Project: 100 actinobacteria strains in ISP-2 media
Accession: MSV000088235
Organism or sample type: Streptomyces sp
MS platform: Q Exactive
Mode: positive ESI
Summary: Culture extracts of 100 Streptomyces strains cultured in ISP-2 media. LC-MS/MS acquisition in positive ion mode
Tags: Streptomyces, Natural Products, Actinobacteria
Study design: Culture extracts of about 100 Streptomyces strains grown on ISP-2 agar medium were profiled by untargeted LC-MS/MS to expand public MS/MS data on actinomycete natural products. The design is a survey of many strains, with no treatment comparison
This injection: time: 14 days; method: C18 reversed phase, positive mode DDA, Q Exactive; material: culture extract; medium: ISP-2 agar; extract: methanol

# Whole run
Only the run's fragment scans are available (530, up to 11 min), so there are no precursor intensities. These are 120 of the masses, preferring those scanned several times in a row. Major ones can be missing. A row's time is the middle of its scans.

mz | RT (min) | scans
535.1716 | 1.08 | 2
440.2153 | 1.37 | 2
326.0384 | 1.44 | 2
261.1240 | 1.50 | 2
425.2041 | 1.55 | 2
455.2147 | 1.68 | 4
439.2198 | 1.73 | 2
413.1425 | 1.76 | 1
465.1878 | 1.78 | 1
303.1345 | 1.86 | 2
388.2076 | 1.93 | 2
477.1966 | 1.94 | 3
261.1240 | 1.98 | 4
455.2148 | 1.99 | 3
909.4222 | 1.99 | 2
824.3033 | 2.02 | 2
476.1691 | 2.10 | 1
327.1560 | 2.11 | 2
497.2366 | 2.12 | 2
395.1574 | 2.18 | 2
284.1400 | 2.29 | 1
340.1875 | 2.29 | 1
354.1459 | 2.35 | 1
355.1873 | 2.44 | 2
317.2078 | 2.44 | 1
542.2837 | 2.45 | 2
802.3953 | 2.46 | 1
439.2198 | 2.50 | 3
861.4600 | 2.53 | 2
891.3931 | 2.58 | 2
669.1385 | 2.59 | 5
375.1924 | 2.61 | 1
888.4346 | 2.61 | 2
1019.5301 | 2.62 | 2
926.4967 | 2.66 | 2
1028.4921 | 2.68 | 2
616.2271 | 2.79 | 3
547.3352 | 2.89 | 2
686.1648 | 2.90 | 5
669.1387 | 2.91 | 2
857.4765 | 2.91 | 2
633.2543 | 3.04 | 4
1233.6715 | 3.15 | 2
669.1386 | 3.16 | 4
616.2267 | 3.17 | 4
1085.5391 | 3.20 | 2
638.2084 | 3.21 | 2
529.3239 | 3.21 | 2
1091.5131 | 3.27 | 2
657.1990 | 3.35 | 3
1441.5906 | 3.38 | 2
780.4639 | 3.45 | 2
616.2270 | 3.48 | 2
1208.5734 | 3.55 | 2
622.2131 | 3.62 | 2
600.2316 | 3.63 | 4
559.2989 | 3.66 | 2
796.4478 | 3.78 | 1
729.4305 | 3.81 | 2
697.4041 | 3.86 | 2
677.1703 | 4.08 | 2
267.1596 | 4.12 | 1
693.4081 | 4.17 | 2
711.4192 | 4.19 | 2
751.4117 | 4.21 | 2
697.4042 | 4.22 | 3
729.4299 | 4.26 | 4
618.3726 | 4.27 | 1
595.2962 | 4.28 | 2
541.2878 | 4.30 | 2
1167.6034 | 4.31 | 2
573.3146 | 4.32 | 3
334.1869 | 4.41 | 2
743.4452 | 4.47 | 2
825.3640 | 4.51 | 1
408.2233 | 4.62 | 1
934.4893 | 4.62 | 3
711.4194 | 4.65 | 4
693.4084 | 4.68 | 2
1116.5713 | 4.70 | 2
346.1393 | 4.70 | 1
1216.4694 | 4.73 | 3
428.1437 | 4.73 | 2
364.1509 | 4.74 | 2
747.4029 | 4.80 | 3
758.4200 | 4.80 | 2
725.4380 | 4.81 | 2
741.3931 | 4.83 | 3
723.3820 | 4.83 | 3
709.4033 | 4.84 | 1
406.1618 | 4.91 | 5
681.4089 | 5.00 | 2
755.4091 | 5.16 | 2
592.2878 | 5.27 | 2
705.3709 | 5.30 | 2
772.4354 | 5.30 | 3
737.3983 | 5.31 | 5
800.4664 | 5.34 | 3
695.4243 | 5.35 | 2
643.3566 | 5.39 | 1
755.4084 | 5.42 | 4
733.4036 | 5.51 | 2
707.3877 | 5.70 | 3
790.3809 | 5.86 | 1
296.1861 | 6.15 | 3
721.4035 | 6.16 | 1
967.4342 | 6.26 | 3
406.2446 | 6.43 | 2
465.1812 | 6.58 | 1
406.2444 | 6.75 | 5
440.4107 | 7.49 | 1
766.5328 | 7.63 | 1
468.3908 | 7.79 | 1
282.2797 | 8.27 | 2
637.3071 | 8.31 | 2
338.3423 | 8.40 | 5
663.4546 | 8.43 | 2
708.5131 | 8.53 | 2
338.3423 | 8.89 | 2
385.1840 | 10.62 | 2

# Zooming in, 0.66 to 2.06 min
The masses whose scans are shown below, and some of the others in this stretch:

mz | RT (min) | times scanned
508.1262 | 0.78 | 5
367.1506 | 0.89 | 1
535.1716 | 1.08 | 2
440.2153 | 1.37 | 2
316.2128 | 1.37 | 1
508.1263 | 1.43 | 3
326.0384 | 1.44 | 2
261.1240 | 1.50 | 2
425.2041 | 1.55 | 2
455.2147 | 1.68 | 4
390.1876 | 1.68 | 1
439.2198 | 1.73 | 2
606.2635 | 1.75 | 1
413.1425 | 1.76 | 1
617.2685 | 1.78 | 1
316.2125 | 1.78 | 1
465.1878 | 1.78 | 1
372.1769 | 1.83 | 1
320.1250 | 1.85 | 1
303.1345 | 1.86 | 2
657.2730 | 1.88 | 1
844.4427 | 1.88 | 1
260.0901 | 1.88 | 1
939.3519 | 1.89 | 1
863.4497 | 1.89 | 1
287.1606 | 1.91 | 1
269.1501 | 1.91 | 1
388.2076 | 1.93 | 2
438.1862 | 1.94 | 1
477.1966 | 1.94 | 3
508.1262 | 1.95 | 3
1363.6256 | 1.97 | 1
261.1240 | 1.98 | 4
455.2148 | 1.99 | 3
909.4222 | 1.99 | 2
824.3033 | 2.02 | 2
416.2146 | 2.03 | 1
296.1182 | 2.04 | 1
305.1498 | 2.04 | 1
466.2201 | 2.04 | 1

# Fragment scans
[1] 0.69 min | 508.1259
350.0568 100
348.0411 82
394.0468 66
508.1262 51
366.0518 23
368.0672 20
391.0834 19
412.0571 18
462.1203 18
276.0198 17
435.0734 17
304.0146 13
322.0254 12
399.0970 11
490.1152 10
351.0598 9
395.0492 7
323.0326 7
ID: Mass differences fit H2O to 490.1152, CH2O2 to 462.1203.

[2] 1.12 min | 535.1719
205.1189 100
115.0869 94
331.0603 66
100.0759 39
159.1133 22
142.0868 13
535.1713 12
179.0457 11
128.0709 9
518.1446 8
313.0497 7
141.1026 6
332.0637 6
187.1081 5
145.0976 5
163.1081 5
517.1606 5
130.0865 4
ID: Fragments with one fitting formula: 142.0868 C7H12NO2+, 141.1026 C7H13N2O+, 128.0709 C6H10NO2+, 115.0869 C5H11N2O+, 100.0759 C5H10NO+. Ranked ion formulas (unconfirmed): C28H27N2O9+, score 0.50; C29H23N6O5+, score 0.13.

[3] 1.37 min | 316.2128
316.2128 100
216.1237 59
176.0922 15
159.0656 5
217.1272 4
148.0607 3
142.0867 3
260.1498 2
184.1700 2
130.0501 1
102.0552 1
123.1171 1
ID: [M+H]+ of C16H29NO5; best candidate, uncertain: COC(=O)CCC(=O)OCCN1C(C)(C)CC(O)CC1(C)C.
Annotated peaks: 316.2128 C16H30NO5+ (precursor) | 216.1237 C10H18NO4+ loss of C6H12O | 176.0922 C7H14NO4+ loss of C9H16O | 159.0656 C7H11O4+ loss of C9H19NO | 148.0607 C5H10NO4+ loss of C11H20O | 142.0867 C7H12NO2+ loss of C9H18O3
Chance of each structure for C16H29NO5 [M+H]+: COC(=O)CCC(=O)OCCN1C(C)(C)CC(O)CC1(C)C 0.63 | C=C(CC(=O)OC)OOCCN1C(C)(C)CC(O)CC1(C)C 0.06 | COC(=O)CCC(=O)OCCN1C(C)(C)CCC(O)C1(C)C 0.03 | none of these 0.28

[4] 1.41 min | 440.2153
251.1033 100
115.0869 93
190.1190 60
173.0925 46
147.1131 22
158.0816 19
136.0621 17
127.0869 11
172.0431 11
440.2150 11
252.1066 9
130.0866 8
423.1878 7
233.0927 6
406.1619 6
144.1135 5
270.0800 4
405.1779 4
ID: Fragments with one fitting formula: 158.0816 C7H12NO3+, 130.0866 C6H12NO2+, 127.0869 C6H11N2O+, 115.0869 C5H11N2O+. Ranked ion formulas (unconfirmed): C19H30N5O7+, score 0.20.

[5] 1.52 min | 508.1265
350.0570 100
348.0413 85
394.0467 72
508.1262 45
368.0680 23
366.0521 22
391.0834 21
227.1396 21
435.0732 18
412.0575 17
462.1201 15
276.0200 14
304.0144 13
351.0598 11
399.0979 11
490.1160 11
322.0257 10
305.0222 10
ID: Mass differences fit H2O to 490.1160, CH2O2 to 462.1201.

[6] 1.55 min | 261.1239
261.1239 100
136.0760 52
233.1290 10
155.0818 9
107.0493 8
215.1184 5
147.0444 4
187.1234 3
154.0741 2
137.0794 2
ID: C14H16N2O3, [M+H]+: cyclo(tyrosyl-prolyl) or an isomer (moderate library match). O=C1C(Cc2ccc(O)cc2)N=C(O)C2CCCN12. Class: Carboxylic acids and derivatives.
Annotated peaks: 261.1239 C14H17N2O3+ (precursor) | 233.1290 C13H17N2O2+ loss of CO | 155.0818 C7H11N2O2+ loss of C7H6O | 147.0444 C9H7O2+ loss of C5H10N2O | 136.0760 C8H10NO+ loss of C6H7NO2 | 107.0493 C7H7O+ loss of C7H10N2O2

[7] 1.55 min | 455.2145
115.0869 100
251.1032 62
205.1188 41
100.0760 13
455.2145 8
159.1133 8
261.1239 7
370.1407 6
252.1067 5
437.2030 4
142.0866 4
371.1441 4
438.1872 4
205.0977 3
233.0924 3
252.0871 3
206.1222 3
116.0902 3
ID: Ion C20H31N4O8+, likely [M+H]+ of C20H30N4O8; structure open. Class: Carboxylic acids and derivatives.
Annotated peaks: 455.2145 C20H31N4O8+ (precursor) | 437.2030 C20H29N4O7+ loss of H2O | 370.1407 C19H20N3O5+ | 261.1239 C14H17N2O3+ loss of C6H14N2O5 | 251.1032 C12H15N2O4+ | 205.1188 C8H17N2O4+ | 159.1133 C7H15N2O2+ | 142.0866 C7H12NO2+ | 115.0869 C5H11N2O+ | 100.0760 C5H10NO+
Chance of each structure for C20H30N4O8 [M+H]+: CC(=O)N(O)CCCCC(NC(=O)C(CCCN)NC(=O)c1cccc(O)c1O)C(=O)O (in silico) 0.19 | none of these 0.81

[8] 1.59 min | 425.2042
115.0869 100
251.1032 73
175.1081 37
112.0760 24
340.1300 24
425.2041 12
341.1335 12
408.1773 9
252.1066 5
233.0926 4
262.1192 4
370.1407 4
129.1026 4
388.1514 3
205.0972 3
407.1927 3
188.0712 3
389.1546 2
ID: Tentative composition C19H29N4O7+. This scan alone may not settle the call.
Annotated peaks: 425.2041 C19H29N4O7+ (precursor) | 408.1773 C19H26N3O7+ loss of NH3 | 341.1335 C15H21N2O7+ loss of C4H8N2 | 340.1300 C18H18N3O4+ | 262.1192 C13H16N3O3+ loss of C6H13NO4 | 251.1032 C12H15N2O4+ loss of C7H14N2O3 | 233.0926 C12H13N2O3+ loss of C7H16N2O4 | 175.1081 C7H15N2O3+ | 115.0869 C5H11N2O+ | 112.0760 C6H10NO+

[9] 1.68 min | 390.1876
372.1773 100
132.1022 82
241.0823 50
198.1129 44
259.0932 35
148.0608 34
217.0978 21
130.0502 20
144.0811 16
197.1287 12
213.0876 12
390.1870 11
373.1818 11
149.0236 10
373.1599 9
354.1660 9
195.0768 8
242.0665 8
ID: Ion C16H28N3O8+, likely [M+H]+ of C16H27N3O8; structure open. Class: Carboxylic acids and derivatives.
Annotated peaks: 390.1870 C16H28N3O8+ (precursor) | 373.1599 C16H25N2O8+ loss of NH3 | 372.1773 C16H26N3O7+ loss of H2O | 354.1660 C16H24N3O6+ loss of 2 H2O | 259.0932 C10H15N2O6+ loss of C6H13NO2 | 242.0665 C10H12NO6+ loss of C6H16N2O2 | 241.0823 C10H13N2O5+ loss of C6H15NO3 | 213.0876 C9H13N2O4+ loss of C7H15NO4 | 198.1129 C10H16NO3+ loss of C6H12N2O5 | 197.1287 C10H17N2O2+ loss of C6H11NO6 | 195.0768 C9H11N2O3+ loss of C7H17NO5 | 149.0236 C8H5O3+ | 148.0608 C5H10NO4+ | 144.0811 C10H10N+ | 132.1022 C6H14NO2+ | 130.0502 C5H8NO3+

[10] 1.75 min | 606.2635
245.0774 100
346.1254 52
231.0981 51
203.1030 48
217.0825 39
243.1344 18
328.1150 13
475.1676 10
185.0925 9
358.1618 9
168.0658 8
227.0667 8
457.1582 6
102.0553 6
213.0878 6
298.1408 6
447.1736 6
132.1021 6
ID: Ion C24H40N5O13+, likely [M+H]+ of C24H39N5O13; structure open.
Annotated peaks: 475.1676 C18H27N4O11+ loss of C6H13NO2 | 358.1618 C15H24N3O7+ | 346.1254 C13H20N3O8+ | 328.1150 C13H18N3O7+ | 298.1408 C13H20N3O5+ | 245.0774 C9H13N2O6+ | 243.1344 C11H19N2O4+ | 231.0981 C9H15N2O5+ | 227.0667 C9H11N2O5+ | 217.0825 C8H13N2O5+ | 213.0878 C9H13N2O4+ | 203.1030 C8H15N2O4+ | 185.0925 C8H13N2O3+ | 168.0658 C8H10NO3+ | 132.1021 C6H14NO2+ | 102.0553 C4H8NO2+

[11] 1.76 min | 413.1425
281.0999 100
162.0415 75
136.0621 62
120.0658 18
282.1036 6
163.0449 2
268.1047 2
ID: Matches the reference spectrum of N6-Threonylcarbamoyladenosine. Formula C15H20N6O8, ion [M+H]+, structure CC(O)C(NC(=O)Nc1ncnc2c1ncn2C1OC(CO)C(O)C1O)C(=O)O. (Purine nucleosides).
Annotated peaks: 281.0999 C10H13N6O4+ (*n1cnc2c(NC(=O)NC(C(=O)O)C(C)O)ncnc21) | 162.0415 C6H4N5O+ | 136.0621 C5H6N5+ protonated adenine | 120.0658 C4H10NO3+ (*NC(C(=O)O)C(C)O)

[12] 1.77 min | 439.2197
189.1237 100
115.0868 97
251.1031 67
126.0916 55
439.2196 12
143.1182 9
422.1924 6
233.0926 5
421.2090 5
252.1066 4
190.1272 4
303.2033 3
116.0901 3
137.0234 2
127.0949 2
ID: Ion C20H31N4O7+, likely [M+H]+ of C20H30N4O7; structure open. Class: Carboxylic acids and derivatives.
Annotated peaks: 439.2196 C20H31N4O7+ (precursor) | 422.1924 C20H28N3O7+ loss of NH3 | 421.2090 C20H29N4O6+ loss of H2O | 251.1031 C12H15N2O4+ loss of C8H16N2O3 | 233.0926 C12H13N2O3+ | 189.1237 C8H17N2O3+ | 143.1182 C7H15N2O+ | 126.0916 C7H12NO+ | 115.0868 C5H11N2O+

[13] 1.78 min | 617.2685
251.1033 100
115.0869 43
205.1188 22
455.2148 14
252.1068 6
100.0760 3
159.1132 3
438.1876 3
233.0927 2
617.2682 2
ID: Mass differences fit C6H10O5 to 455.2148. Fragments with one fitting formula: 115.0869 C5H11N2O+. Ranked ion formulas (unconfirmed): C29H42N2NaO11+, score 0.16; C31H41N2O11+, score 0.11.

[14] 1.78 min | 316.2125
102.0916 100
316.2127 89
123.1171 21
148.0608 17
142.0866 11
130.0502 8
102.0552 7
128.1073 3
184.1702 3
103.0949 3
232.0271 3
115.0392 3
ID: Tentative composition C16H30NO5+.
Annotated peaks: 316.2127 C16H30NO5+ (precursor) | 148.0608 C5H10NO4+ loss of C11H20O | 142.0866 C7H12NO2+ loss of C9H18O3 | 130.0502 C5H8NO3+ loss of C11H22O2 | 123.1171 C9H15+ loss of C7H15NO5 | 102.0916 C5H12NO+ | 102.0552 C4H8NO2+
Chance of each structure for C16H29NO5 [M+H]+: CC1(C)CC(OC(=O)CCCC(=O)O)CC(C)(C)N1CCO (in silico) 0.12 | none of these 0.88

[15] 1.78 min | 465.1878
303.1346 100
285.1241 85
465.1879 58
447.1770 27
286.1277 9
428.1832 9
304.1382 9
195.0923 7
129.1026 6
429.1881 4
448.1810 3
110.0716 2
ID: Ion C22H29N2O9+, likely [M+H]+ of C22H28N2O9; structure open. Class: Harmala alkaloids.
Annotated peaks: 465.1879 C22H29N2O9+ (precursor) | 447.1770 C22H27N2O8+ loss of H2O | 303.1346 C16H19N2O4+ loss of C6H10O5 | 285.1241 C16H17N2O3+ loss of C6H12O6 | 195.0923 C13H11N2+ | 129.1026 C6H13N2O+

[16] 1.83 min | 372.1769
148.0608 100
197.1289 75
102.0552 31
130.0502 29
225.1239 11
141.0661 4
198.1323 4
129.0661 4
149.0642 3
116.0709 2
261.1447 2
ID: Ion C16H26N3O7+, likely [M+H]+ of C16H25N3O7; structure open. Class: Polypeptides.
Annotated peaks: 225.1239 C11H17N2O3+ loss of C5H9NO4 | 197.1289 C10H17N2O2+ loss of C6H9NO5 | 148.0608 C5H10NO4+ | 141.0661 C6H9N2O2+ | 130.0502 C5H8NO3+ | 102.0552 C4H8NO2+
Chance of each structure for C16H25N3O7 [M+H]+: CC(C)CC(NC(=O)C1CCC(=O)N1)C(=O)NC(CCC(=O)O)C(=O)O (in silico) 0.11 | CCC(C)C(NC(=O)C1CCC(=O)N1)C(=O)NC(CCC(=O)O)C(=O)O (in silico) 0.03 | none of these 0.86

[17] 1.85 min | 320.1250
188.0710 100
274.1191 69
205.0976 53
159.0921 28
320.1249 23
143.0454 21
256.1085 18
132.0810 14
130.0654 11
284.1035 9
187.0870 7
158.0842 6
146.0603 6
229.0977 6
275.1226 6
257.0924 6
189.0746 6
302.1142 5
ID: Tentatively NC(CC(=O)NC(Cc1c[nH]c2ccccc12)C(=O)O)C(=O)O or a related isomer (C15H17N3O5, [M+H]+). Class: Carboxylic acids and derivatives.
Annotated peaks: 320.1249 C15H18N3O5+ (precursor) | 302.1142 C15H16N3O4+ loss of H2O | 284.1035 C15H14N3O3+ loss of 2 H2O | 274.1191 C14H16N3O3+ loss of CH2O2 | 257.0924 C14H13N2O3+ loss of CH5NO2 | 256.1085 C14H14N3O2+ loss of CH2O2 + H2O | 229.0977 C13H13N2O2+ loss of C2H5NO3 | 205.0976 C11H13N2O2+ loss of C4H5NO3 | 188.0710 C11H10NO2+ loss of C4H8N2O3 | 187.0870 C11H11N2O+ loss of C4H7NO4 | 159.0921 C10H11N2+ loss of C5H7NO5 | 146.0603 C9H8NO+ loss of C6H10N2O4 | 143.0454 C5H7N2O3+ loss of C10H11NO2 | 132.0810 C9H10N+ loss of C6H8N2O5 | 130.0654 C9H8N+ loss of C6H10N2O5
Chance of each structure for C15H17N3O5 [M+H]+: NC(CC(=O)NC(Cc1c[nH]c2ccccc12)C(=O)O)C(=O)O 0.40 | aspartyltryptophan, NC(CC(=O)O)C(=O)NC(Cc1c[nH]c2ccccc12)C(=O)O 0.21 | none of these 0.39

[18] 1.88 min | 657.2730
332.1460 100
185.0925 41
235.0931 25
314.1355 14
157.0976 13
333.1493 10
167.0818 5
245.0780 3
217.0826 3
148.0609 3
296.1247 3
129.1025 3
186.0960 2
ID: Ion formula C27H41N6O13+; adduct and structure open. Class: Peptidomimetics.
Annotated peaks: 332.1460 C13H22N3O7+ | 314.1355 C13H20N3O6+ | 185.0925 C8H13N2O3+ | 167.0818 C8H11N2O2+ | 157.0976 C7H13N2O2+

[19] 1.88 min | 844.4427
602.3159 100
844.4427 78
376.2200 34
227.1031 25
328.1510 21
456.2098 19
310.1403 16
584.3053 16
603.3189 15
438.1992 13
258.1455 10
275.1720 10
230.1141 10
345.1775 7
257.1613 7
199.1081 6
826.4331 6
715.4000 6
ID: Tentative composition C36H62N9O14+.
Annotated peaks: 844.4427 C36H62N9O14+ (precursor) | 826.4331 C36H60N9O13+ loss of H2O | 257.1613 C11H21N4O3+ | 199.1081 C9H15N2O3+

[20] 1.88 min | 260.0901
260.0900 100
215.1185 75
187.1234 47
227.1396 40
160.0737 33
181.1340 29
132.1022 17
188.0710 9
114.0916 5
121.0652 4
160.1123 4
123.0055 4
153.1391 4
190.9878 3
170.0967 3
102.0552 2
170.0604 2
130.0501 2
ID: Fragments with one fitting formula: 160.1123 C11H14N+, 132.1022 C6H14NO2+, 121.0652 C8H9O+, 114.0916 C6H12NO+.

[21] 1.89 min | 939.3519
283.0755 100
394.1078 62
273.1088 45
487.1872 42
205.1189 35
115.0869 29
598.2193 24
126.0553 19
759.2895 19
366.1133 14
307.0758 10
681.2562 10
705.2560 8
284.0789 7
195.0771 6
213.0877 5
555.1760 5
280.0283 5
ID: Mass differences fit C6H12O6 to 759.2895. Fragments with one fitting formula: 126.0553 C6H8NO2+, 115.0869 C5H11N2O+.

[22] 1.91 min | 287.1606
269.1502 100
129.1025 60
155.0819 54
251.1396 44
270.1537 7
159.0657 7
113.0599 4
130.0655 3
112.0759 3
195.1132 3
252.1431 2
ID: Ion C13H23N2O5+, likely [M+H]+ of C13H22N2O5; structure open. Class: Carboxylic acids and derivatives.
Annotated peaks: 269.1502 C13H21N2O4+ loss of H2O | 251.1396 C13H19N2O3+ loss of 2 H2O | 159.0657 C7H11O4+ loss of C6H12N2O | 155.0819 C7H11N2O2+ loss of C6H12O3 | 129.1025 C6H13N2O+ loss of C7H10O4 | 113.0599 C6H9O2+ loss of C7H14N2O3

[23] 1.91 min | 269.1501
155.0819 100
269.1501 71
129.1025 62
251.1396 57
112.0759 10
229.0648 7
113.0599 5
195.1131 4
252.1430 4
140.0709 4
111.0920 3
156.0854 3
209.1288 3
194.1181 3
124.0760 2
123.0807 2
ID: Elutes with scan 22, and the two masses fit one molecule, C13H22N2O5, as [M+H]+ there and [M+H-H2O]+ here. The ion is then C13H21N2O4+.
Annotated peaks: 269.1501 C13H21N2O4+ (precursor) | 251.1396 C13H19N2O3+ loss of H2O | 195.1131 C10H15N2O2+ loss of C3H6O2 | 155.0819 C7H11N2O2+ loss of C6H10O2 | 140.0709 C7H10NO2+ loss of C6H11NO2 | 129.1025 C6H13N2O+ loss of C7H8O3 | 113.0599 C6H9O2+ loss of C7H12N2O2 | 112.0759 C6H10NO+ loss of C7H11NO3

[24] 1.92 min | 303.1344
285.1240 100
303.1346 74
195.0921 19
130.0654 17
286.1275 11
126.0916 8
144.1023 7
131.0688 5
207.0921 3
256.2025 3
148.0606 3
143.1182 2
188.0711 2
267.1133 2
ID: Ion formula C16H19N2O4+; adduct and structure open.
Annotated peaks: 303.1346 C16H19N2O4+ (precursor) | 285.1240 C16H17N2O3+ loss of H2O | 195.0921 C13H11N2+ loss of C3H8O4 | 144.1023 C7H14NO2+ loss of C9H5NO2 | 130.0654 C9H8N+ loss of C7H11NO4 | 126.0916 C7H12NO+ loss of C9H7NO3
Chance of each structure for C16H18N2O4 [M+H]+: Aspergillspin B, OCC(O)C(O)CC(O)c1nccc2c1[nH]c1ccccc12 0.39 | none of these 0.61

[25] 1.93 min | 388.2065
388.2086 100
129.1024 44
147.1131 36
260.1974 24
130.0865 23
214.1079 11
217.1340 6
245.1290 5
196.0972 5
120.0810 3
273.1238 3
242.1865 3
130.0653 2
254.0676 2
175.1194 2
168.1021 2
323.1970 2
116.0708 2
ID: Ion C17H30N3O7+, likely [M+H]+ of C17H29N3O7; structure open.
Annotated peaks: 388.2086 C17H30N3O7+ (precursor) | 273.1238 C15H17N2O3+ | 260.1974 C12H26N3O3+ loss of C5H4O4 | 245.1290 C14H17N2O2+ | 242.1865 C12H24N3O2+ loss of C5H6O5 | 214.1079 C10H16NO4+ loss of C7H14N2O3 | 196.0972 C10H14NO3+ loss of C7H16N2O4 | 168.1021 C9H14NO2+ | 147.1131 C6H15N2O2+ | 130.0865 C6H12NO2+ | 130.0653 C9H8N+ | 129.1024 C6H13N2O+ | 120.0810 C8H10N+ | 116.0708 C5H10NO2+

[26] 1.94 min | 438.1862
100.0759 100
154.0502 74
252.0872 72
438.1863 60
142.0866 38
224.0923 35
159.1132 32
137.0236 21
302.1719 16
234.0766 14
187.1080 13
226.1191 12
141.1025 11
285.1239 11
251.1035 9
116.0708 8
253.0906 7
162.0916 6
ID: Tentative composition C20H28N3O8+. This ion alone may not settle the call.
Annotated peaks: 438.1863 C20H28N3O8+ (precursor) | 302.1719 C13H24N3O5+ loss of C7H4O3 | 285.1239 C16H17N2O3+ loss of C4H11NO5 | 252.0872 C12H14NO5+ loss of C8H14N2O3 | 251.1035 C12H15N2O4+ loss of C8H13NO4 | 234.0766 C12H12NO4+ | 226.1191 C10H16N3O3+ | 224.0923 C11H14NO4+ | 187.1080 C8H15N2O3+ | 162.0916 C10H12NO+ | 159.1132 C7H15N2O2+ | 154.0502 C7H8NO3+ | 142.0866 C7H12NO2+ | 141.1025 C7H13N2O+ | 137.0236 C7H5O3+ | 116.0708 C5H10NO2+ | 100.0759 C5H10NO+

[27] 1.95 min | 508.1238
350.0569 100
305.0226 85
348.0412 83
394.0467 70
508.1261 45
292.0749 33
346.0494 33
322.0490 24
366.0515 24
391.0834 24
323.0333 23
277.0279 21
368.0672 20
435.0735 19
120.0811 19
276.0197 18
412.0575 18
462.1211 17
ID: Fragments with one fitting formula: 120.0811 C8H10N+. Commonly read as 120.0811 (phenylalanine immonium), though other structures fit.

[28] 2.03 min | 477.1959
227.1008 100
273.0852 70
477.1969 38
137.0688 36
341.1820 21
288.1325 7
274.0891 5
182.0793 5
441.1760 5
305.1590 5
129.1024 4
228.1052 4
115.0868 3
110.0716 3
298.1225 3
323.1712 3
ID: Tentative composition C20H30N4NaO8+. This ion alone may not settle the call.
Annotated peaks: 477.1969 C20H30N4NaO8+ (precursor) | 288.1325 C13H19N3NaO3+ loss of C7H11NO5 | 273.0852 C12H14N2NaO4+ | 227.1008 C8H16N2NaO4+ | 182.0793 C7H13NNaO3+ | 137.0688 C5H10N2NaO+ | 129.1024 C6H13N2O+

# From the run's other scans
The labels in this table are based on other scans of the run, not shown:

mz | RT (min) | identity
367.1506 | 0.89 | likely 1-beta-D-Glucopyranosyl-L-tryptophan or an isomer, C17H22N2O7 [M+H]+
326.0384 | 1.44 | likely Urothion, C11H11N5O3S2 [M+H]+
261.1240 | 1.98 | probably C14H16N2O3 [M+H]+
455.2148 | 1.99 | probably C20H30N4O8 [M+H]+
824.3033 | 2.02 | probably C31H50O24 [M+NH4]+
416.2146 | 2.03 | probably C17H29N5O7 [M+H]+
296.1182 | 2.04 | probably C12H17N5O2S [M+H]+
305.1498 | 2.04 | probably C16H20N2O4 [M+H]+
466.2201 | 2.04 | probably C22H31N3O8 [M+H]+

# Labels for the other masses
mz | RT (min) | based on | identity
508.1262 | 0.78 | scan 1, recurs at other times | not assigned (perhaps background, or a peak's tail)
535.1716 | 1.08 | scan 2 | not assigned
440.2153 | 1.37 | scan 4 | not assigned
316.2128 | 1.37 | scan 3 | tentatively COC(=O)CCC(=O)OCCN1C(C)(C)CC(O)CC1(C)C, C16H29NO5 [M+H]+, usually a lab contaminant
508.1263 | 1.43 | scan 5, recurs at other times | not assigned (perhaps background, or a peak's tail)
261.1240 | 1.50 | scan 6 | tentatively cyclo(tyrosyl-prolyl) or an isomer, C14H16N2O3 [M+H]+
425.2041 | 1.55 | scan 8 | tentatively C19H29N4O7+
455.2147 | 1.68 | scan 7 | probably C20H30N4O8 [M+H]+
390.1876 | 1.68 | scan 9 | probably C16H27N3O8 [M+H]+
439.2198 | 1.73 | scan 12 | probably C20H30N4O7 [M+H]+
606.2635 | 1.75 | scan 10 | probably C24H39N5O13 [M+H]+
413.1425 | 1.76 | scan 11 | putatively N6-Threonylcarbamoyladenosine, C15H20N6O8 [M+H]+
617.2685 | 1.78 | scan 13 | not assigned
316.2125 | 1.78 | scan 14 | tentatively C16H30NO5+
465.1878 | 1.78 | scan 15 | probably C22H28N2O9 [M+H]+
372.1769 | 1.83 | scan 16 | probably C16H25N3O7 [M+H]+
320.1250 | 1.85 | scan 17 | tentatively NC(CC(=O)NC(Cc1c[nH]c2ccccc12)C(=O)O)C(=O)O or an isomer, C15H17N3O5 [M+H]+
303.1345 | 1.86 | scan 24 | C16H19N2O4+
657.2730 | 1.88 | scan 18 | C27H41N6O13+
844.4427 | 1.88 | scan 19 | tentatively C36H62N9O14+
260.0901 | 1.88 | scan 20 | not assigned
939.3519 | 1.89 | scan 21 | not assigned
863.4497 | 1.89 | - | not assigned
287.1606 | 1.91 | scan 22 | probably C13H22N2O5 [M+H]+
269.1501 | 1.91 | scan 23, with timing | probably [M+H-H2O]+ of the molecule that gives 287.1606 (C13H22N2O5)
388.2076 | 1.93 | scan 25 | probably C17H29N3O7 [M+H]+
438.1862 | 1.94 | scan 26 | tentatively C20H28N3O8+
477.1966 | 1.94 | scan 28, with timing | probably [M+Na]+ of the molecule that gives 455.2148 (C20H30N4O8)
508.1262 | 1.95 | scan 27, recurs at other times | not assigned (perhaps background, or a peak's tail)
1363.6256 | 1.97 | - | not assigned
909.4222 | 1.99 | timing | probably [2M+H]+ of the molecule that gives 455.2148 (C20H30N4O8)

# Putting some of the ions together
- At 1.91 min, 2 masses probably come from one molecule, C13H22N2O5: 287.1606 [M+H]+ and 269.1501 [M+H-H2O]+.
- At 1.99 min, 3 masses probably come from one molecule, C20H30N4O8: 455.2148 [M+H]+, 477.1966 [M+Na]+ and 909.4222 [2M+H]+.